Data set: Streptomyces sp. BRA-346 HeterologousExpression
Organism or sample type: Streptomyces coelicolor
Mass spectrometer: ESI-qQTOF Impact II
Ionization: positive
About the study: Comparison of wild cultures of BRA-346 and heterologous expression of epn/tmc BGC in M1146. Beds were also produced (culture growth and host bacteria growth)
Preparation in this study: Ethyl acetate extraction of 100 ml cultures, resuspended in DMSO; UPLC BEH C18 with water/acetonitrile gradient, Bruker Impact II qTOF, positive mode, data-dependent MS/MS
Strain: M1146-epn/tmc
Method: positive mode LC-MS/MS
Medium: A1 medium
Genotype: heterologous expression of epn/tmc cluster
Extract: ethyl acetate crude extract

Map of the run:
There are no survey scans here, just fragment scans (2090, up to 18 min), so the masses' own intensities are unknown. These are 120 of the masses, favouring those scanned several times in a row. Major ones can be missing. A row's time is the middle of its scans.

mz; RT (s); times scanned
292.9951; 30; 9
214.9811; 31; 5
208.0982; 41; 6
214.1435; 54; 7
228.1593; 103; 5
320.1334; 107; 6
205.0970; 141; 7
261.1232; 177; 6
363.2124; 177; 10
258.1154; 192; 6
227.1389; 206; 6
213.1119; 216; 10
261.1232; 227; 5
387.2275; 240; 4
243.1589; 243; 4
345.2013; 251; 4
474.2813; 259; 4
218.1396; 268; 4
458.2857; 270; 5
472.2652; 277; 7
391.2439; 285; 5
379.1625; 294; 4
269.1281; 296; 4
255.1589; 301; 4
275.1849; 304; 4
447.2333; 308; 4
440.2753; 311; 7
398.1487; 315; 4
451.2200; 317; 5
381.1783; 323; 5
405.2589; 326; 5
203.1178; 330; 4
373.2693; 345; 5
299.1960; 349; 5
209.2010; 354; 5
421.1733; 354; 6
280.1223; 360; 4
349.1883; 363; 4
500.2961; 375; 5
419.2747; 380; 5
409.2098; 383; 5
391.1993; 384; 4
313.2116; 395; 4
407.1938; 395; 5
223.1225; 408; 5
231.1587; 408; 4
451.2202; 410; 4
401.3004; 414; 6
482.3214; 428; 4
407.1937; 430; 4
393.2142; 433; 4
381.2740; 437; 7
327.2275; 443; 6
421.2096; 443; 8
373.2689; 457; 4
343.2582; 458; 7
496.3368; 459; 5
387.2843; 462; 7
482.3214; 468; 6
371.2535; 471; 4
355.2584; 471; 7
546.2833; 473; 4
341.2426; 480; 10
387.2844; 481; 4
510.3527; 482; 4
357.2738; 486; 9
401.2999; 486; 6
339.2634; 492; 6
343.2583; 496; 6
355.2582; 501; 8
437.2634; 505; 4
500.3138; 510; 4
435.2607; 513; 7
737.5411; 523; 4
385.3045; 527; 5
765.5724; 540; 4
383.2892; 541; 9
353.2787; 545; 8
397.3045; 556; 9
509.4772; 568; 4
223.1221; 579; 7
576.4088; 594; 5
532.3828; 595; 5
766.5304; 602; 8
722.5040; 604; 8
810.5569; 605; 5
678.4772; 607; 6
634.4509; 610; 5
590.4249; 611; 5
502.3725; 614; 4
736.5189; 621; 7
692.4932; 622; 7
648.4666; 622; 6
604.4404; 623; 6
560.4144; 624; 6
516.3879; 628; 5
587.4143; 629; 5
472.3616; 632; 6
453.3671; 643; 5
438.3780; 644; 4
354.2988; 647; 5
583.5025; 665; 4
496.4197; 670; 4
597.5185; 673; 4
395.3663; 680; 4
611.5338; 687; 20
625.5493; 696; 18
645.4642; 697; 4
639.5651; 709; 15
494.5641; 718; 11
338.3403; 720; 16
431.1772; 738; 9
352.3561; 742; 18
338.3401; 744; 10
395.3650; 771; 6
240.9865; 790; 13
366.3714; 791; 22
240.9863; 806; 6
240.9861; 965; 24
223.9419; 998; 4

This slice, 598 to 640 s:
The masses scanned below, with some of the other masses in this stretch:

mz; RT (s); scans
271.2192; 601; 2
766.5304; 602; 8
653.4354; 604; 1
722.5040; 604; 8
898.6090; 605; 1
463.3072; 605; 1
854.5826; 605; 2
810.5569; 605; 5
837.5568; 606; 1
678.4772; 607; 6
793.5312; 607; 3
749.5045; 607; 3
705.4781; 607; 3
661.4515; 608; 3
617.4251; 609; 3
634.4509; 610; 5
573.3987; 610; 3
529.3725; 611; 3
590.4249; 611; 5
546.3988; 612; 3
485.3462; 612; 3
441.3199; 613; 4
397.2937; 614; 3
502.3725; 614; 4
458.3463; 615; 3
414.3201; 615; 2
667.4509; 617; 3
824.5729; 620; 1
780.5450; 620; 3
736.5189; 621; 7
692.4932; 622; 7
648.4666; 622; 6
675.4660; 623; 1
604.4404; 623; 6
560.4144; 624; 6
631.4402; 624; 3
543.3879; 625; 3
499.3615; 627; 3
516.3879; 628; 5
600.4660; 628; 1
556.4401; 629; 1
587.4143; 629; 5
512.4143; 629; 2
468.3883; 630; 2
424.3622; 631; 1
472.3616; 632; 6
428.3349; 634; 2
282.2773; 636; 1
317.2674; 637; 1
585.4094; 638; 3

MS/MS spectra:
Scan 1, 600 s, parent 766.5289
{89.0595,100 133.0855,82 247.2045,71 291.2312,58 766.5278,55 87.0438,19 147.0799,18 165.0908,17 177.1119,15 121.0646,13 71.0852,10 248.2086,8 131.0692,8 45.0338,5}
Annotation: [M+NH4]+ of C39H72O13; a weak lead is CCCCCCCCCc1ccc(OCCOCCOCCOCCOCCOCCOCCOCCOCCOCCOCCOCCO)cc1 or something close to it. (p = 0.52).
Chance of each structure for C39H72O13 [M+NH4]+: CCCCCCCCCc1ccc(OCCOCCOCCOCCOCCOCCOCCOCCOCCOCCOCCOCCO)cc1, p=0.33; CCCCCCC(C)(C)c1ccc(OCCOCCOCCOCCOCCOCCOCCOCCOCCOCCOCCOCCO)cc1, p=0.04; not listed, p=0.63
Peak formulas, by exact mass: 45.0338: C2H5O+; 71.0852: C5H11+; 87.0438: C4H7O2+; 89.0595: C4H9O2+; 121.0646: C8H9O+; 131.0692: C6H11O3+; 133.0855: C6H13O3+; 147.0799: C10H11O+; 165.0908: C10H13O2+; 177.1119: C8H17O4+; 247.2045: C17H27O+; 291.2312: C19H31O2+; 766.5278: C39H76NO13+ (precursor)

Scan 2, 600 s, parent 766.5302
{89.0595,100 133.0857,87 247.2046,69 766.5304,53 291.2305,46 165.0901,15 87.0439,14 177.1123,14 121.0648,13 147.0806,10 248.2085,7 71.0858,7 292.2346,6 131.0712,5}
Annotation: [M+NH4]+ of C39H72O13; a weak lead is CCCCCCCCCc1ccc(OCCOCCOCCOCCOCCOCCOCCOCCOCCOCCOCCOCCO)cc1 or something close to it. (p = 0.52).
Chance of each structure for C39H72O13 [M+NH4]+: CCCCCCCCCc1ccc(OCCOCCOCCOCCOCCOCCOCCOCCOCCOCCOCCOCCO)cc1, p=0.33; CCCCCCC(C)(C)c1ccc(OCCOCCOCCOCCOCCOCCOCCOCCOCCOCCOCCOCCO)cc1, p=0.04; not listed, p=0.63
Peak formulas, by exact mass: 71.0858: C5H11+; 87.0439: C4H7O2+; 89.0595: C4H9O2+; 121.0648: C8H9O+; 131.0712: C6H11O3+; 133.0857: C6H13O3+; 147.0806: C10H11O+; 165.0901: C10H13O2+; 177.1123: C8H17O4+; 247.2046: C17H27O+; 291.2305: C19H31O2+; 766.5304: C39H76NO13+ (precursor)

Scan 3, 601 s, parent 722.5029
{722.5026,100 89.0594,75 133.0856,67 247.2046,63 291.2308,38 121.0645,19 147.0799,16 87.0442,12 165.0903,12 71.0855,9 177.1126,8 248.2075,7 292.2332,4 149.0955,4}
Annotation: [M+NH4]+ of C37H68O12; a weak lead is CCCCCCCCCc1ccc(OCCOCCOCCOCCOCCOCCOCCOCCOCCOCCOCCO)cc1 or something close to it. (p = 0.52).
Chance of each structure for C37H68O12 [M+NH4]+: CCCCCCCCCc1ccc(OCCOCCOCCOCCOCCOCCOCCOCCOCCOCCOCCO)cc1, p=0.37; CCCCCCC(C)(C)c1ccc(OCCOCCOCCOCCOCCOCCOCCOCCOCCOCCOCCO)cc1, p=0.11; CCC(C)CCC(CC)c1ccc(OCCOCCOCCOCCOCCOCCOCCOCCOCCOCCOCCO)cc1, p=0.06; not listed, p=0.46
Peak formulas, by exact mass: 71.0855: C5H11+; 87.0442: C4H7O2+; 89.0594: C4H9O2+; 121.0645: C8H9O+; 133.0856: C6H13O3+; 147.0799: C10H11O+; 149.0955: C10H13O+; 165.0903: C10H13O2+; 177.1126: C8H17O4+; 247.2046: C17H27O+; 291.2308: C19H31O2+; 722.5026: C37H72NO12+ (precursor)

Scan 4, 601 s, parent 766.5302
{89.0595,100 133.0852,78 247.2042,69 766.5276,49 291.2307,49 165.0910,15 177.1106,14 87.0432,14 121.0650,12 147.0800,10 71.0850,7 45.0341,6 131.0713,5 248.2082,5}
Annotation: [M+NH4]+ of C39H72O13; a weak lead is CCCCCCCCCc1ccc(OCCOCCOCCOCCOCCOCCOCCOCCOCCOCCOCCOCCO)cc1 or something close to it. (p = 0.52).
Chance of each structure for C39H72O13 [M+NH4]+: CCCCCCCCCc1ccc(OCCOCCOCCOCCOCCOCCOCCOCCOCCOCCOCCOCCO)cc1, p=0.33; CCCCCCC(C)(C)c1ccc(OCCOCCOCCOCCOCCOCCOCCOCCOCCOCCOCCOCCO)cc1, p=0.04; not listed, p=0.63
Peak formulas, by exact mass: 45.0341: C2H5O+; 71.0850: C5H11+; 87.0432: C4H7O2+; 89.0595: C4H9O2+; 121.0650: C8H9O+; 131.0713: C6H11O3+; 133.0852: C6H13O3+; 147.0800: C10H11O+; 165.0910: C10H13O2+; 177.1106: C8H17O4+; 247.2042: C17H27O+; 291.2307: C19H31O2+; 766.5276: C39H76NO13+ (precursor)

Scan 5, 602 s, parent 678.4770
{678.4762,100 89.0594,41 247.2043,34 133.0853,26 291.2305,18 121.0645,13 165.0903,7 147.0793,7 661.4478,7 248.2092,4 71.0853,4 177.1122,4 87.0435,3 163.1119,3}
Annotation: C35H68NO11+; most likely C35H64O11 as [M+NH4]+. No structure assigned. (p = 0.96). Likely class: Phenol ethers.
Chance of each structure for C35H64O11 [M+NH4]+: CCCCCCCCCc1ccc(OCCOCCOCCOCCOCCOCCOCCOCCOCCOCCO)cc1, p=0.29; CCCCCCC(C)(C)c1ccc(OCCOCCOCCOCCOCCOCCOCCOCCOCCOCCO)cc1, p=0.14; CC(C)C(C)CC(C)(C)c1ccc(OCCOCCOCCOCCOCCOCCOCCOCCOCCOCCO)cc1, p=0.06; CC(C)CCCCCCc1ccc(OCCOCCOCCOCCOCCOCCOCCOCCOCCOCCO)cc1, p=0.03; not listed, p=0.48
Peak formulas, by exact mass: 71.0853: C5H11+; 87.0435: C4H7O2+; 89.0594: C4H9O2+; 121.0645: C8H9O+; 133.0853: C6H13O3+; 147.0793: C10H11O+; 163.1119: C11H15O+; 165.0903: C10H13O2+; 177.1122: C8H17O4+; 247.2043: C17H27O+; 291.2305: C19H31O2+; 661.4478: C35H65O11+ (loss of NH3); 678.4762: C35H68NO11+ (precursor)

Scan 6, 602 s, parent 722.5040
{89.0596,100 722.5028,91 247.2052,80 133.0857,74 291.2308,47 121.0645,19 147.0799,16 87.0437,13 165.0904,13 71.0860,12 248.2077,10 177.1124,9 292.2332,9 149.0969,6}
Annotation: [M+NH4]+ of C37H68O12; a weak lead is CCCCCCCCCc1ccc(OCCOCCOCCOCCOCCOCCOCCOCCOCCOCCOCCO)cc1 or something close to it. (p = 0.52). Likely class: Phenol ethers.
Chance of each structure for C37H68O12 [M+NH4]+: CCCCCCCCCc1ccc(OCCOCCOCCOCCOCCOCCOCCOCCOCCOCCOCCO)cc1, p=0.37; CCCCCCC(C)(C)c1ccc(OCCOCCOCCOCCOCCOCCOCCOCCOCCOCCOCCO)cc1, p=0.11; CCC(C)CCC(CC)c1ccc(OCCOCCOCCOCCOCCOCCOCCOCCOCCOCCOCCO)cc1, p=0.06; not listed, p=0.46
Peak formulas, by exact mass: 71.0860: C5H11+; 87.0437: C4H7O2+; 89.0596: C4H9O2+; 121.0645: C8H9O+; 133.0857: C6H13O3+; 147.0799: C10H11O+; 149.0969: C10H13O+; 165.0904: C10H13O2+; 177.1124: C8H17O4+; 247.2052: C17H27O+; 291.2308: C19H31O2+; 722.5028: C37H72NO12+ (precursor)

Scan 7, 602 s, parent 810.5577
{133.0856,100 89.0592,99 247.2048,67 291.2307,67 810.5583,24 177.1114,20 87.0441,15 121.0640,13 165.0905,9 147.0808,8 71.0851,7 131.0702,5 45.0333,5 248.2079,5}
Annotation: [M+NH4]+ of C41H76O14; a weak lead is CCCCCCCCCc1ccc(OCCOCCOCCOCCOCCOCCOCCOCCOCCOCCOCCOCCOCCO)cc1 or something close to it. (p = 0.52).
Chance of each structure for C41H76O14 [M+NH4]+: CCCCCCCCCc1ccc(OCCOCCOCCOCCOCCOCCOCCOCCOCCOCCOCCOCCOCCO)cc1, p=0.38; CCC(C)CCC(CC)c1ccc(OCCOCCOCCOCCOCCOCCOCCOCCOCCOCCOCCOCCOCCO)cc1, p=0.06; CCCCCCC(C)(C)c1ccc(OCCOCCOCCOCCOCCOCCOCCOCCOCCOCCOCCOCCOCCO)cc1, p=0.05; CCCCCC(C)(CC)c1ccc(OCCOCCOCCOCCOCCOCCOCCOCCOCCOCCOCCOCCOCCO)cc1, p=0.04; not listed, p=0.47
Peak formulas, by exact mass: 45.0333: C2H5O+; 71.0851: C5H11+; 87.0441: C4H7O2+; 89.0592: C4H9O2+; 121.0640: C8H9O+; 131.0702: C6H11O3+; 133.0856: C6H13O3+; 147.0808: C10H11O+; 165.0905: C10H13O2+; 177.1114: C8H17O4+; 247.2048: C17H27O+; 291.2307: C19H31O2+; 810.5583: C41H80NO14+ (precursor)

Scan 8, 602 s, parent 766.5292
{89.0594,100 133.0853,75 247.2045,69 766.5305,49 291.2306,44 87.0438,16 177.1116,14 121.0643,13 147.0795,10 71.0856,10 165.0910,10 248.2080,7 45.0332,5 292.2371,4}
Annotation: [M+NH4]+ of C39H72O13; a weak lead is CCCCCCCCCc1ccc(OCCOCCOCCOCCOCCOCCOCCOCCOCCOCCOCCOCCO)cc1 or something close to it. (p = 0.52).
Chance of each structure for C39H72O13 [M+NH4]+: CCCCCCCCCc1ccc(OCCOCCOCCOCCOCCOCCOCCOCCOCCOCCOCCOCCO)cc1, p=0.33; CCCCCCC(C)(C)c1ccc(OCCOCCOCCOCCOCCOCCOCCOCCOCCOCCOCCOCCO)cc1, p=0.04; not listed, p=0.63
Peak formulas, by exact mass: 45.0332: C2H5O+; 71.0856: C5H11+; 87.0438: C4H7O2+; 89.0594: C4H9O2+; 121.0643: C8H9O+; 133.0853: C6H13O3+; 147.0795: C10H11O+; 165.0910: C10H13O2+; 177.1116: C8H17O4+; 247.2045: C17H27O+; 291.2306: C19H31O2+; 766.5305: C39H76NO13+ (precursor)

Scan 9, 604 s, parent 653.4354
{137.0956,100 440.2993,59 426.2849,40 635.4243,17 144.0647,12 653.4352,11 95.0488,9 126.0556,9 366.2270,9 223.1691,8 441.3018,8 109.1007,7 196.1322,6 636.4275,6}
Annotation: Mass differences fit H2O to 635.4243. Ranked ion formulas (unconfirmed): C35H61N2O9+, score 0.35.

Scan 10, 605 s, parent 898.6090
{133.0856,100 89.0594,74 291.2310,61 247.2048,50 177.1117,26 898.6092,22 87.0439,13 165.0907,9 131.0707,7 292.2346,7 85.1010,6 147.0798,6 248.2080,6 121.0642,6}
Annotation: [M+NH4]+ of C45H84O16; a weak lead is CCCCCCCCCc1ccc(OCCOCCOCCOCCOCCOCCOCCOCCOCCOCCOCCOCCOCCOCCOCCO)cc1 or something close to it. (p = 0.52).
Chance of each structure for C45H84O16 [M+NH4]+: CCCCCCCCCc1ccc(OCCOCCOCCOCCOCCOCCOCCOCCOCCOCCOCCOCCOCCOCCOCCO)cc1, p=0.39; CCC(C)CCC(CC)c1ccc(OCCOCCOCCOCCOCCOCCOCCOCCOCCOCCOCCOCCOCCOCCOCCO)cc1, p=0.04; not listed, p=0.57
Peak formulas, by exact mass: 85.1010: C6H13+; 87.0439: C4H7O2+; 89.0594: C4H9O2+; 121.0642: C8H9O+; 131.0707: C6H11O3+; 133.0856: C6H13O3+; 147.0798: C10H11O+; 165.0907: C10H13O2+; 177.1117: C8H17O4+; 247.2048: C17H27O+; 291.2310: C19H31O2+; 898.6092: C45H88NO16+ (precursor)

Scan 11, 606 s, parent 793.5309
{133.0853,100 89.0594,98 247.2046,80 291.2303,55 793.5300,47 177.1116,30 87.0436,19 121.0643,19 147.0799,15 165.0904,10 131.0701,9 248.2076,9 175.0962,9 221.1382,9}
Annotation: Comes out with scan 7, and the two masses fit one molecule, C41H76O14, as [M+NH4]+ there and [M+H]+ here. [M+H]+ of C41H76O14; a weak lead is CCCCCCCCCc1ccc(OCCOCCOCCOCCOCCOCCOCCOCCOCCOCCOCCOCCOCCO)cc1 or something close to it. (p = 0.52).
Chance of each structure for C41H76O14 [M+H]+: CCCCCCCCCc1ccc(OCCOCCOCCOCCOCCOCCOCCOCCOCCOCCOCCOCCOCCO)cc1, p=0.31; CCC(C)CCC(CC)c1ccc(OCCOCCOCCOCCOCCOCCOCCOCCOCCOCCOCCOCCOCCO)cc1, p=0.05; CCCCCCC(C)(C)c1ccc(OCCOCCOCCOCCOCCOCCOCCOCCOCCOCCOCCOCCOCCO)cc1, p=0.03; not listed, p=0.61
Peak formulas, by exact mass: 87.0436: C4H7O2+; 89.0594: C4H9O2+; 121.0643: C8H9O+; 131.0701: C6H11O3+; 133.0853: C6H13O3+; 147.0799: C10H11O+; 165.0904: C10H13O2+; 175.0962: C8H15O4+; 177.1116: C8H17O4+; 221.1382: C10H21O5+; 247.2046: C17H27O+; 291.2303: C19H31O2+; 793.5300: C41H77O14+ (precursor)

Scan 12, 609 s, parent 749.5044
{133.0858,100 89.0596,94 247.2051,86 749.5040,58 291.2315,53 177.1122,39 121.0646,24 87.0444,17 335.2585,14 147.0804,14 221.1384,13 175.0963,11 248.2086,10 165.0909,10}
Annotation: Elutes with scan 1, and the two masses fit one molecule, C39H72O13, as [M+NH4]+ there and [M+H]+ here. [M+H]+ of C39H72O13; a weak lead is CCCCCCCCCc1ccc(OCCOCCOCCOCCOCCOCCOCCOCCOCCOCCOCCOCCO)cc1 or something close to it. (p = 0.51).
Chance of each structure for C39H72O13 [M+H]+: CCCCCCCCCc1ccc(OCCOCCOCCOCCOCCOCCOCCOCCOCCOCCOCCOCCO)cc1, p=0.38; CCCCCCC(C)(C)c1ccc(OCCOCCOCCOCCOCCOCCOCCOCCOCCOCCOCCOCCO)cc1, p=0.05; CCC(C)CCC(CC)c1ccc(OCCOCCOCCOCCOCCOCCOCCOCCOCCOCCOCCOCCO)cc1, p=0.03; not listed, p=0.54
Peak formulas, by exact mass: 87.0444: C4H7O2+; 89.0596: C4H9O2+; 121.0646: C8H9O+; 133.0858: C6H13O3+; 147.0804: C10H11O+; 165.0909: C10H13O2+; 175.0963: C8H15O4+; 177.1122: C8H17O4+; 221.1384: C10H21O5+; 247.2051: C17H27O+; 291.2315: C19H31O2+; 335.2585: C21H35O3+; 749.5040: C39H73O13+ (precursor)

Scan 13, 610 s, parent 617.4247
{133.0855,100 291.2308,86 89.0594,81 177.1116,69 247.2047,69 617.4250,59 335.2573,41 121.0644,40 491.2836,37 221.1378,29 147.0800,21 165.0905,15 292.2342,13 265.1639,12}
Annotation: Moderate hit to Nonoxynol-9, C(CCCCCCC)Cc1ccc(OCCOCCOCCOCCOCCOCCOCCOCCOCCO)cc1; C33H60O10 as [M+H]+. The formula is firmer than the structure.
Peak formulas, by exact mass: 121.0644: C8H9O+; 133.0855: C6H13O3+; 147.0800: C10H11O+; 165.0905: C10H13O2+; 177.1116: C8H17O4+; 247.2047: C17H27O+; 291.2308: C19H31O2+; 617.4250: C33H61O10+ (precursor)

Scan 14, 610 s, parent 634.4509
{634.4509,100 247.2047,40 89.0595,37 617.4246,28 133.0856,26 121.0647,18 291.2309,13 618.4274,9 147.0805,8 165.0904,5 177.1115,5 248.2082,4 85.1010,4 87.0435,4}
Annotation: Elutes with scan 13, and together they fit one molecule, C33H60O10, as [M+H]+ there and [M+NH4]+ here. Tentative: Nonoxynol-9 (C33H60O10, [M+NH4]+), C(C)CCCCCCCc1ccc(OCCOCCOCCOCCOCCOCCOCCOCCOCCO)cc1, or a close isomer.
Peak formulas, by exact mass: 85.1010: C6H13+; 87.0435: C4H7O2+; 89.0595: C4H9O2+; 121.0647: C8H9O+; 133.0856: C6H13O3+; 147.0805: C10H11O+; 165.0904: C10H13O2+; 177.1115: C8H17O4+; 247.2047: C17H27O+; 291.2309: C19H31O2+; 617.4246: C33H61O10+ (loss of NH3); 634.4509: C33H64NO10+ (precursor)

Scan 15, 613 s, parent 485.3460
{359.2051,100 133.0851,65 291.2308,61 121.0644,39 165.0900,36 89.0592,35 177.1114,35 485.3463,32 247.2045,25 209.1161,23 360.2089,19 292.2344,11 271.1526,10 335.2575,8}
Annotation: C27H49O7+; most likely C27H48O7 as [M+H]+. No structure assigned. (p = 0.95). Likely class: Benzene and substituted derivatives.
Chance of each structure for C27H48O7 [M+H]+: CCCCCCC(C)(C)c1ccc(OCCOCCOCCOCCOCCOCCO)cc1, p=0.26; CCCCCCCCCc1ccc(OCCOCCOCCOCCOCCOCCO)cc1, p=0.05; not listed, p=0.69
Peak formulas, by exact mass: 121.0644: C8H9O+; 165.0900: C10H13O2+; 209.1161: C12H17O3+; 247.2045: C17H27O+; 271.1526: C14H23O5+; 291.2308: C19H31O2+; 335.2575: C21H35O3+; 359.2051: C18H31O7+; 485.3463: C27H49O7+ (precursor)

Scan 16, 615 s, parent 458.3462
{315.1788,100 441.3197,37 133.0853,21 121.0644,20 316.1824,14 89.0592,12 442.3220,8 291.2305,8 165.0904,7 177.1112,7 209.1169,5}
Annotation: C25H48NO6+; most likely C25H44O6 as [M+NH4]+. No structure assigned. (p = 0.97).
Chance of each structure for C25H44O6 [M+NH4]+: CCCCCCC(C)(C)c1ccc(OCCOCCOCCOCCOCCO)cc1, p=0.50; CCCCCCCCCc1ccc(OCCOCCOCCOCCOCCO)cc1, p=0.06; CCC(C)CCC(CC)c1ccc(OCCOCCOCCOCCOCCO)cc1, p=0.04; CCCCCC(C)(CC)c1ccc(OCCOCCOCCOCCOCCO)cc1, p=0.04; not listed, p=0.36
Peak formulas, by exact mass: 121.0644: C8H9O+; 165.0904: C10H13O2+; 209.1169: C12H17O3+; 315.1788: C16H27O6+; 441.3197: C25H45O6+ (loss of NH3)

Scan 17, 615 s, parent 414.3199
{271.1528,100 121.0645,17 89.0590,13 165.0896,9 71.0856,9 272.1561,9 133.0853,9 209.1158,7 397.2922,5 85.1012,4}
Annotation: C23H44NO5+; most likely C23H40O5 as [M+NH4]+. No structure assigned. (p = 0.97).
Peak formulas, by exact mass: 71.0856: C5H11+; 85.1012: C6H13+; 121.0645: C8H9O+; 165.0896: C10H13O2+; 209.1158: C12H17O3+; 271.1528: C14H23O5+; 397.2922: C23H41O5+ (loss of NH3)

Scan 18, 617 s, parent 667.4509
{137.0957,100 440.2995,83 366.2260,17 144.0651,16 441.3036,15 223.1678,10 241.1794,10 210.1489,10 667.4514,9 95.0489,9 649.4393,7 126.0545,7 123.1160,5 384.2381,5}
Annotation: Ranked ion formulas (unconfirmed): C36H63N2O9+, score 0.34.

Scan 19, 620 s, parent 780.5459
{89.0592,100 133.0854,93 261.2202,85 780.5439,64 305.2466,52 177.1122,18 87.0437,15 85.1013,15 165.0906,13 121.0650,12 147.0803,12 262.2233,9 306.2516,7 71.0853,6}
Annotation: C40H78NO13+; most likely C40H74O13 as [M+NH4]+. No structure assigned. (p = 0.92).
Chance of each structure for C40H74O13 [M+NH4]+: CCCCCCCCCCc1ccc(OCCOCCOCCOCCOCCOCCOCCOCCOCCOCCOCCOCCO)cc1 (in silico), p=0.13; not listed, p=0.87
Peak formulas, by exact mass: 71.0853: C5H11+; 85.1013: C6H13+; 87.0437: C4H7O2+; 89.0592: C4H9O2+; 121.0650: C8H9O+; 133.0854: C6H13O3+; 147.0803: C10H11O+; 165.0906: C10H13O2+; 177.1122: C8H17O4+; 261.2202: C18H29O+; 305.2466: C20H33O2+; 780.5439: C40H78NO13+ (precursor)

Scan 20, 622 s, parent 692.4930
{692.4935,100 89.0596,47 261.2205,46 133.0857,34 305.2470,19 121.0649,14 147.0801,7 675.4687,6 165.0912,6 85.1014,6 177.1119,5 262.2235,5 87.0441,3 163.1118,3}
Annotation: C36H70NO11+; most likely C36H66O11 as [M+NH4]+. No structure assigned. (p = 0.98).
Chance of each structure for C36H66O11 [M+NH4]+: CCCCCCCCCCc1ccc(OCCOCCOCCOCCOCCOCCOCCOCCOCCOCCO)cc1 (in silico), p=0.11; CCCCCCCCCCc1ccccc1OCCOCCOCCOCCOCCOCCOCCOCCOCCOCCO, p=0.03; not listed, p=0.86
Peak formulas, by exact mass: 85.1014: C6H13+; 87.0441: C4H7O2+; 89.0596: C4H9O2+; 121.0649: C8H9O+; 133.0857: C6H13O3+; 147.0801: C10H11O+; 163.1118: C11H15O+; 165.0912: C10H13O2+; 177.1119: C8H17O4+; 261.2205: C18H29O+; 305.2470: C20H33O2+; 675.4687: C36H67O11+ (loss of NH3); 692.4935: C36H70NO11+ (precursor)

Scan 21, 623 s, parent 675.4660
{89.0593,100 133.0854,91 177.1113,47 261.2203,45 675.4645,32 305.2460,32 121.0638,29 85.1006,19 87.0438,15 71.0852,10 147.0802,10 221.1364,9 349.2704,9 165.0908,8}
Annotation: Appears at about the same time as scan 20, and the two masses fit one molecule, C36H66O11, as [M+NH4]+ there and [M+H]+ here. That would make the ion C36H67O11+.
Chance of each structure for C36H66O11 [M+H]+: CCCCCCCCCCc1ccc(OCCOCCOCCOCCOCCOCCOCCOCCOCCOCCO)cc1 (in silico), p=0.12; CCCCCCCCCCc1ccccc1OCCOCCOCCOCCOCCOCCOCCOCCOCCOCCO, p=0.07; not listed, p=0.81
Peak formulas, by exact mass: 71.0852: C5H11+; 85.1006: C6H13+; 87.0438: C4H7O2+; 89.0593: C4H9O2+; 121.0638: C8H9O+; 133.0854: C6H13O3+; 147.0802: C10H11O+; 165.0908: C10H13O2+; 177.1113: C8H17O4+; 221.1364: C10H21O5+; 261.2203: C18H29O+; 305.2460: C20H33O2+; 349.2704: C22H37O3+; 675.4645: C36H67O11+ (precursor)

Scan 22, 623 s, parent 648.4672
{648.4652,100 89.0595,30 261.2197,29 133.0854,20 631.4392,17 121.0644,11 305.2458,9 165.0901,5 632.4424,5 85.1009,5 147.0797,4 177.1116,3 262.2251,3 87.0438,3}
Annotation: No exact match. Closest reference: Nonoxynol-9, CCCCCCCCCc1ccc(OCCOCCOCCOCCOCCOCCOCCOCCOCCO)cc1 ([M+NH4]+ 634.4525), shifted by +14.0157 (+CH2). Likely C34H62O10, observed as [M+NH4]+. Most simply one more CH2 (methylated form or homolog), position undetermined. The link is tentative.
Peak formulas, by exact mass: 85.1009: C6H13+; 87.0438: C4H7O2+; 121.0644: C8H9O+; 147.0797: C10H11O+; 165.0901: C10H13O2+; 261.2197: C18H29O+; 305.2458: C20H33O2+; 631.4392: C34H63O10+ (loss of NH3); 648.4652: C34H66NO10+ (precursor)

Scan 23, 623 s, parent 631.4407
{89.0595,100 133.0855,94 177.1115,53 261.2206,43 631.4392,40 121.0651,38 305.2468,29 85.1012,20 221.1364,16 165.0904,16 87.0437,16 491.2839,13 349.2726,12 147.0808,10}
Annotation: Elutes with scan 22, and together they fit one molecule, C34H62O10, as [M+NH4]+ there and [M+H]+ here. The ion is then C34H63O10+.
Chance of each structure for C34H62O10 [M+H]+: CCCCCCCCCCc1ccc(OCCOCCOCCOCCOCCOCCOCCOCCOCCO)cc1 (in silico), p=0.10; not listed, p=0.90
Peak formulas, by exact mass: 85.1012: C6H13+; 87.0437: C4H7O2+; 121.0651: C8H9O+; 147.0808: C10H11O+; 165.0904: C10H13O2+; 261.2206: C18H29O+; 305.2468: C20H33O2+; 349.2726: C22H37O3+; 491.2839: C24H43O10+; 631.4392: C34H63O10+ (precursor)

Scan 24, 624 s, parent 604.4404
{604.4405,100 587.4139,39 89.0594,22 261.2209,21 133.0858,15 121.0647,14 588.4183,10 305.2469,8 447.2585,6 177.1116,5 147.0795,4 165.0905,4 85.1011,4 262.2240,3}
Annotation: C32H62NO9+; most likely C32H58O9 as [M+NH4]+. No structure assigned. (p = 0.93).
Chance of each structure for C32H58O9 [M+NH4]+: CCCCCCCCCCc1ccc(OCCOCCOCCOCCOCCOCCOCCOCCO)cc1 (in silico), p=0.10; not listed, p=0.90
Peak formulas, by exact mass: 85.1011: C6H13+; 121.0647: C8H9O+; 147.0795: C10H11O+; 165.0905: C10H13O2+; 261.2209: C18H29O+; 305.2469: C20H33O2+; 447.2585: C22H39O9+; 587.4139: C32H59O9+ (loss of NH3); 604.4405: C32H62NO9+ (precursor)

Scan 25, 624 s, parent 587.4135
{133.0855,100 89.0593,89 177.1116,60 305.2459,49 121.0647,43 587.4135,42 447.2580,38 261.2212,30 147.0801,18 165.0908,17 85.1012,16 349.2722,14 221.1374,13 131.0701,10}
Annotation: C32H59O9+; most likely C32H58O9 as [M+H]+. No structure assigned. (p = 0.96).
Chance of each structure for C32H58O9 [M+H]+: CCCCCCCCCCc1ccc(OCCOCCOCCOCCOCCOCCOCCOCCO)cc1 (in silico), p=0.13; not listed, p=0.87
Peak formulas, by exact mass: 85.1012: C6H13+; 121.0647: C8H9O+; 131.0701: C6H11O3+; 147.0801: C10H11O+; 165.0908: C10H13O2+; 261.2212: C18H29O+; 305.2459: C20H33O2+; 349.2722: C22H37O3+; 447.2580: C22H39O9+; 587.4135: C32H59O9+ (precursor)

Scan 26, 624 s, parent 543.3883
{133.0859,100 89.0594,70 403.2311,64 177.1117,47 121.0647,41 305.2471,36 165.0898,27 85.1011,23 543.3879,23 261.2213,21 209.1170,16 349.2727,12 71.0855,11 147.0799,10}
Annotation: C30H55O8+; most likely C30H54O8 as [M+H]+. No structure assigned. (p = 0.96).
Chance of each structure for C30H54O8 [M+H]+: CCCCCCCCCCc1ccc(OCCOCCOCCOCCOCCOCCOCCO)cc1 (in silico), p=0.11; not listed, p=0.89
Peak formulas, by exact mass: 71.0855: C5H11+; 85.1011: C6H13+; 121.0647: C8H9O+; 147.0799: C10H11O+; 165.0898: C10H13O2+; 209.1170: C12H17O3+; 261.2213: C18H29O+; 305.2471: C20H33O2+; 349.2727: C22H37O3+; 403.2311: C20H35O8+; 543.3879: C30H55O8+ (precursor)

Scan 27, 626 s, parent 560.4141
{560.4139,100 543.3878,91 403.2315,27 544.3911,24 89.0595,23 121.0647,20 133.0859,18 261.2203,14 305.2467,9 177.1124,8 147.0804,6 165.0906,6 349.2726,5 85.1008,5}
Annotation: Elutes with scan 26, and the two masses fit one molecule, C30H54O8, as [M+H]+ there and [M+NH4]+ here. So this ion is probably C30H58NO8+.
Peak formulas, by exact mass: 85.1008: C6H13+; 121.0647: C8H9O+; 147.0804: C10H11O+; 165.0906: C10H13O2+; 261.2203: C18H29O+; 305.2467: C20H33O2+; 403.2315: C20H35O8+; 543.3878: C30H55O8+ (loss of NH3); 560.4139: C30H58NO8+ (precursor)

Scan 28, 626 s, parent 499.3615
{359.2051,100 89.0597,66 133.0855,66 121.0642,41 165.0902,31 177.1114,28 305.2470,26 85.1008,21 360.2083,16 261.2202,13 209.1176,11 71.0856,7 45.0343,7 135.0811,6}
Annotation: C28H51O7+; most likely C28H50O7 as [M+H]+. No structure assigned. (p = 0.99).
Chance of each structure for C28H50O7 [M+H]+: CCCCCCCCCCc1ccc(OCCOCCOCCOCCOCCOCCO)cc1, p=0.43; not listed, p=0.57
Peak formulas, by exact mass: 45.0343: C2H5O+; 71.0856: C5H11+; 85.1008: C6H13+; 121.0642: C8H9O+; 135.0811: C9H11O+; 165.0902: C10H13O2+; 209.1176: C12H17O3+; 261.2202: C18H29O+; 305.2470: C20H33O2+; 359.2051: C18H31O7+

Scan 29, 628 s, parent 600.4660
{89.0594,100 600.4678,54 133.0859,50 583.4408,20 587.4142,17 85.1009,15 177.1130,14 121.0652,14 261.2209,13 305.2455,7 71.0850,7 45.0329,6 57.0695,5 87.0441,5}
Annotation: [M+NH4]+ of C30H62O10. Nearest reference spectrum Polidocanol, CCCCCCCCCCCCOCCOCCOCCOCCOCCOCCOCCOCCOCCO; the fit is partial, so an isomer is as likely. Branching and double-bond position are not determined by this spectrum.
Peak formulas, by exact mass: 45.0329: C2H5O+; 57.0695: C4H9+; 71.0850: C5H11+; 85.1009: C6H13+; 87.0441: C4H7O2+; 89.0594: C4H9O2+; 133.0859: C6H13O3+; 177.1130: C8H17O4+; 583.4408: C30H63O10+ (loss of NH3); 600.4678: C30H66NO10+ (precursor)

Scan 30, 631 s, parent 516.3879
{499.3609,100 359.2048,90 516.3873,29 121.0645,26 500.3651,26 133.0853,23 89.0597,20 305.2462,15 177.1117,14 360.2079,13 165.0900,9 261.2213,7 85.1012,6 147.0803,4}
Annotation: Comes out with scan 28, and together they fit one molecule, C28H50O7, as [M+H]+ there and [M+NH4]+ here. So this ion is probably C28H54NO7+.
Chance of each structure for C28H50O7 [M+NH4]+: CCCCCCCCCCc1ccc(OCCOCCOCCOCCOCCOCCO)cc1, p=0.20; not listed, p=0.80
Peak formulas, by exact mass: 85.1012: C6H13+; 121.0645: C8H9O+; 147.0803: C10H11O+; 165.0900: C10H13O2+; 261.2213: C18H29O+; 359.2048: C18H31O7+; 499.3609: C28H51O7+ (loss of NH3); 516.3873: C28H54NO7+ (precursor)

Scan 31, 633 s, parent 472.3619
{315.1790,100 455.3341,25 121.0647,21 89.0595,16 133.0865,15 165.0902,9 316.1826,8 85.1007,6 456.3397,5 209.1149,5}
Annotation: C26H50NO6+; most likely C26H46O6 as [M+NH4]+. No structure assigned. (p = 0.98). Likely class: Benzene and substituted derivatives.
Chance of each structure for C26H46O6 [M+NH4]+: CCCCCCCC(C)(C)c1ccc(OCCOCCOCCOCCOCCO)cc1 (in silico), p=0.07; CCCCCCCCCCc1ccc(OCCOCCOCCOCCOCCO)cc1 (in silico), p=0.06; not listed, p=0.87
Peak formulas, by exact mass: 85.1007: C6H13+; 121.0647: C8H9O+; 165.0902: C10H13O2+; 209.1149: C12H17O3+; 315.1790: C16H27O6+; 455.3341: C26H47O6+ (loss of NH3)

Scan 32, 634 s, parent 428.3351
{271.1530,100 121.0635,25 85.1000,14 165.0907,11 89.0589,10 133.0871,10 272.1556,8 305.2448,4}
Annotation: C24H46NO5+; most likely C24H42O5 as [M+NH4]+. No structure assigned. (p = 0.98).
Peak formulas, by exact mass: 85.1000: C6H13+; 121.0635: C8H9O+; 165.0907: C10H13O2+; 271.1530: C14H23O5+

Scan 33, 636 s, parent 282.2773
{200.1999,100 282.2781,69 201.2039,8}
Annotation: C18H36NO+; most likely C18H35NO as [M+H]+. No structure assigned. (p = 0.99).
Chance of each structure for C18H35NO [M+H]+: N-cyclohexyldodecanamide, CCCCCCCCCCCC(=O)NC1CCCCC1, p=0.46; not listed, p=0.54
Peak formulas, by exact mass: 200.1999: C12H26NO+ (loss of C6H10); 282.2781: C18H36NO+ (precursor)

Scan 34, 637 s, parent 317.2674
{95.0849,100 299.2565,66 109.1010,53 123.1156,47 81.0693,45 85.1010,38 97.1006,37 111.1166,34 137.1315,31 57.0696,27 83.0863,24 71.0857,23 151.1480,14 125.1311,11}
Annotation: Lipid MG 15:0 (C18H36O4, [M+H]+); chains and positions are not fixed. (p = 0.96).
Peak formulas, by exact mass: 57.0696: C4H9+; 71.0857: C5H11+; 81.0693: C6H9+; 83.0863: C6H11+; 85.1010: C6H13+; 95.0849: C7H11+; 97.1006: C7H13+; 109.1010: C8H13+; 111.1166: C8H15+; 123.1156: C9H15+; 125.1311: C9H17+; 137.1315: C10H17+; 151.1480: C11H19+; 299.2565: C18H35O3+ (loss of H2O)

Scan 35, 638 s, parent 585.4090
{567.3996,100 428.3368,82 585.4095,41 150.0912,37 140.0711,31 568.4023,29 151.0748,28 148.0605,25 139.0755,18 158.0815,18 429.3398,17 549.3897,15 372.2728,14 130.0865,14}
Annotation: Tentative composition C31H57N2O8+. (p = 0.63).
Peak formulas, by exact mass: 130.0865: C6H12NO2+; 139.0755: C8H11O2+; 140.0711: C7H10NO2+; 148.0605: C5H10NO4+; 150.0912: C9H12NO+; 151.0748: C9H11O2+; 158.0815: C7H12NO3+; 372.2728: C20H38NO5+; 428.3368: C24H46NO5+; 549.3897: C31H53N2O6+ (loss of 2 H2O); 567.3996: C31H55N2O7+ (loss of H2O); 585.4095: C31H57N2O8+ (precursor)

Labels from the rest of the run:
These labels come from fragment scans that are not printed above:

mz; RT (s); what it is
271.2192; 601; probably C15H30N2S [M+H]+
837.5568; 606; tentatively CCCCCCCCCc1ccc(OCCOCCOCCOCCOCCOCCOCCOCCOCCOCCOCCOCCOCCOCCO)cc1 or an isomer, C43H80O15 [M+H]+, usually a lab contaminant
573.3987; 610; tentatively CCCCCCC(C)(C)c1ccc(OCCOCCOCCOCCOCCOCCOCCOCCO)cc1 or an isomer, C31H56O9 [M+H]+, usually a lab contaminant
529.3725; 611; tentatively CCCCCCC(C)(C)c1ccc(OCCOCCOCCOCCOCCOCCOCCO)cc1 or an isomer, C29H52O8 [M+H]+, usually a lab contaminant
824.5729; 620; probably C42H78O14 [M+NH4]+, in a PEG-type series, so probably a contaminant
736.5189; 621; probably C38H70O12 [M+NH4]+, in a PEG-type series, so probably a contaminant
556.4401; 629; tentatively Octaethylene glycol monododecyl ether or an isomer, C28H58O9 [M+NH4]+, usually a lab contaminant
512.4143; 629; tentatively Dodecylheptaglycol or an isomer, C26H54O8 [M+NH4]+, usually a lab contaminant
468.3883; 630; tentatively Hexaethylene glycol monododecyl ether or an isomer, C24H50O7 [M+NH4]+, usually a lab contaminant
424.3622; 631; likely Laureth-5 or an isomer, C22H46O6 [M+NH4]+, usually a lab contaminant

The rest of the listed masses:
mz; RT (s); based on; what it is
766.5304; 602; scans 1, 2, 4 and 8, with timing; probably [M+NH4]+ of the molecule that gives 749.5045 (C39H72O13), usually a lab contaminant
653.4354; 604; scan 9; unknown
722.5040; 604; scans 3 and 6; tentatively CCCCCCCCCc1ccc(OCCOCCOCCOCCOCCOCCOCCOCCOCCOCCOCCO)cc1 or an isomer, C37H68O12 [M+NH4]+, usually a lab contaminant
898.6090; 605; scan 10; tentatively CCCCCCCCCc1ccc(OCCOCCOCCOCCOCCOCCOCCOCCOCCOCCOCCOCCOCCOCCOCCO)cc1 or an isomer, C45H84O16 [M+NH4]+, usually a lab contaminant
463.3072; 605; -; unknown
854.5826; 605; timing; probably [M+NH4]+ of the molecule that gives 837.5568 (C43H80O15), usually a lab contaminant
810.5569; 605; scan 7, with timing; probably [M+NH4]+ of the molecule that gives 793.5312 (C41H76O14), usually a lab contaminant
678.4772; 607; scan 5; probably C35H64O11 [M+NH4]+, in a PEG-type series, so probably a contaminant
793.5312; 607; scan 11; tentatively CCCCCCCCCc1ccc(OCCOCCOCCOCCOCCOCCOCCOCCOCCOCCOCCOCCOCCO)cc1 or an isomer, C41H76O14 [M+H]+, usually a lab contaminant
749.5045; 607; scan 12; tentatively CCCCCCCCCc1ccc(OCCOCCOCCOCCOCCOCCOCCOCCOCCOCCOCCOCCO)cc1 or an isomer, C39H72O13 [M+H]+, usually a lab contaminant
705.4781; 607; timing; probably [M+H]+ of the molecule that gives 722.5040 (C37H68O12), usually a lab contaminant
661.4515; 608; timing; probably [M+H]+ of the molecule that gives 678.4772 (C35H64O11), in a PEG-type series, so probably a contaminant
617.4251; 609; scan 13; tentatively Nonoxynol-9 or an isomer, C33H60O10 [M+H]+, usually a lab contaminant
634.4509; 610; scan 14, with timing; probably [M+NH4]+ of the molecule that gives 617.4251 (tentatively Nonoxynol-9 or an isomer), usually a lab contaminant
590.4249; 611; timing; probably [M+NH4]+ of the molecule that gives 573.3987 (C31H56O9), usually a lab contaminant
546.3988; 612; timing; probably [M+NH4]+ of the molecule that gives 529.3725 (C29H52O8), usually a lab contaminant
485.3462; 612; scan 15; probably C27H48O7 [M+H]+, in a PEG-type series, so probably a contaminant
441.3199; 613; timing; probably [M+H]+ of the molecule that gives 458.3463 (C25H44O6), in a PEG-type series, so probably a contaminant
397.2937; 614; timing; probably [M+H]+ of the molecule that gives 414.3201 (C23H40O5), in a PEG-type series, so probably a contaminant
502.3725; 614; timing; probably [M+NH4]+ of the molecule that gives 485.3462 (C27H48O7), in a PEG-type series, so probably a contaminant
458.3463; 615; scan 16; probably C25H44O6 [M+NH4]+, in a PEG-type series, so probably a contaminant
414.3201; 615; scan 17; probably C23H40O5 [M+NH4]+, in a PEG-type series, so probably a contaminant
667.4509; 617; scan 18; unknown
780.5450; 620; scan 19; probably C40H74O13 [M+NH4]+, in a PEG-type series, so probably a contaminant
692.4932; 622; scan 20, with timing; probably [M+NH4]+ of the molecule that gives 675.4660 (C36H66O11), in a PEG-type series, so probably a contaminant
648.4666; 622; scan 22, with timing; probably [M+NH4]+ of the molecule that gives 631.4402 (C34H62O10), in a PEG-type series, so probably a contaminant
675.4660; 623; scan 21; probably C36H66O11 [M+H]+, in a PEG-type series, so probably a contaminant
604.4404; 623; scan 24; probably C32H58O9 [M+NH4]+, in a PEG-type series, so probably a contaminant
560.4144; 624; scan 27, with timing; probably [M+NH4]+ of the molecule that gives 543.3879 (C30H54O8), in a PEG-type series, so probably a contaminant
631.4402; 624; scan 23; probably C34H62O10 [M+H]+, in a PEG-type series, so probably a contaminant
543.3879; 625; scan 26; probably C30H54O8 [M+H]+, in a PEG-type series, so probably a contaminant
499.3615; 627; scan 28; probably C28H50O7 [M+H]+, in a PEG-type series, so probably a contaminant
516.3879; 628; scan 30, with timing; probably [M+NH4]+ of the molecule that gives 499.3615 (C28H50O7), in a PEG-type series, so probably a contaminant
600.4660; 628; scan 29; tentatively Polidocanol or an isomer, C30H62O10 [M+NH4]+, usually a lab contaminant
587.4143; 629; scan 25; probably C32H58O9 [M+H]+, in a PEG-type series, so probably a contaminant
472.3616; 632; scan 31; probably C26H46O6 [M+NH4]+, in a PEG-type series, so probably a contaminant
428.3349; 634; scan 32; probably C24H42O5 [M+NH4]+, in a PEG-type series, so probably a contaminant
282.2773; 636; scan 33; probably C18H35NO [M+H]+
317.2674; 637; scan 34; MG 15:0, C18H36O4 [M+H]+
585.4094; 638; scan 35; tentatively C31H57N2O8+

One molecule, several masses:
- At 604 s, 2 masses probably come from one molecule, tentatively CCCCCCCCCc1ccc(OCCOCCOCCOCCOCCOCCOCCOCCOCCOCCOCCO)cc1 or an isomer (C37H68O12), usually a lab contaminant: 722.5040 [M+NH4]+ and 705.4781 [M+H]+.
- At 606 s, 2 masses probably come from one molecule, tentatively CCCCCCCCCc1ccc(OCCOCCOCCOCCOCCOCCOCCOCCOCCOCCOCCOCCOCCOCCO)cc1 or an isomer (C43H80O15), usually a lab contaminant: 837.5568 [M+H]+ and 854.5826 [M+NH4]+.
- At 607 s, 2 masses probably come from one molecule, C35H64O11, in a PEG-type series, so probably a contaminant: 678.4772 [M+NH4]+ and 661.4515 [M+H]+.
- At 607 s, 2 masses probably come from one molecule, tentatively CCCCCCCCCc1ccc(OCCOCCOCCOCCOCCOCCOCCOCCOCCOCCOCCOCCOCCO)cc1 or an isomer (C41H76O14), usually a lab contaminant: 793.5312 [M+H]+ and 810.5569 [M+NH4]+.
- At 607 s, 2 masses probably come from one molecule, tentatively CCCCCCCCCc1ccc(OCCOCCOCCOCCOCCOCCOCCOCCOCCOCCOCCOCCO)cc1 or an isomer (C39H72O13), usually a lab contaminant: 749.5045 [M+H]+ and 766.5304 [M+NH4]+.
- At 609 s, 2 masses probably come from one molecule, tentatively Nonoxynol-9 or an isomer (C33H60O10), usually a lab contaminant: 617.4251 [M+H]+ and 634.4509 [M+NH4]+.
- At 610 s, 2 masses probably come from one molecule, tentatively CCCCCCC(C)(C)c1ccc(OCCOCCOCCOCCOCCOCCOCCOCCO)cc1 or an isomer (C31H56O9), usually a lab contaminant: 573.3987 [M+H]+ and 590.4249 [M+NH4]+.
- At 611 s, 2 masses probably come from one molecule, tentatively CCCCCCC(C)(C)c1ccc(OCCOCCOCCOCCOCCOCCOCCO)cc1 or an isomer (C29H52O8), usually a lab contaminant: 529.3725 [M+H]+ and 546.3988 [M+NH4]+.
- At 612 s, 2 masses probably come from one molecule, C27H48O7, in a PEG-type series, so probably a contaminant: 485.3462 [M+H]+ and 502.3725 [M+NH4]+.
- At 615 s, 2 masses probably come from one molecule, C25H44O6, in a PEG-type series, so probably a contaminant: 458.3463 [M+NH4]+ and 441.3199 [M+H]+.
- At 615 s, 2 masses probably come from one molecule, C23H40O5, in a PEG-type series, so probably a contaminant: 414.3201 [M+NH4]+ and 397.2937 [M+H]+.
- At 623 s, 2 masses probably come from one molecule, C36H66O11, in a PEG-type series, so probably a contaminant: 675.4660 [M+H]+ and 692.4932 [M+NH4]+.
- At 624 s, 2 masses probably come from one molecule, C34H62O10, in a PEG-type series, so probably a contaminant: 631.4402 [M+H]+ and 648.4666 [M+NH4]+.
- At 625 s, 2 masses probably come from one molecule, C30H54O8, in a PEG-type series, so probably a contaminant: 543.3879 [M+H]+ and 560.4144 [M+NH4]+.
- At 627 s, 2 masses probably come from one molecule, C28H50O7, in a PEG-type series, so probably a contaminant: 499.3615 [M+H]+ and 516.3879 [M+NH4]+.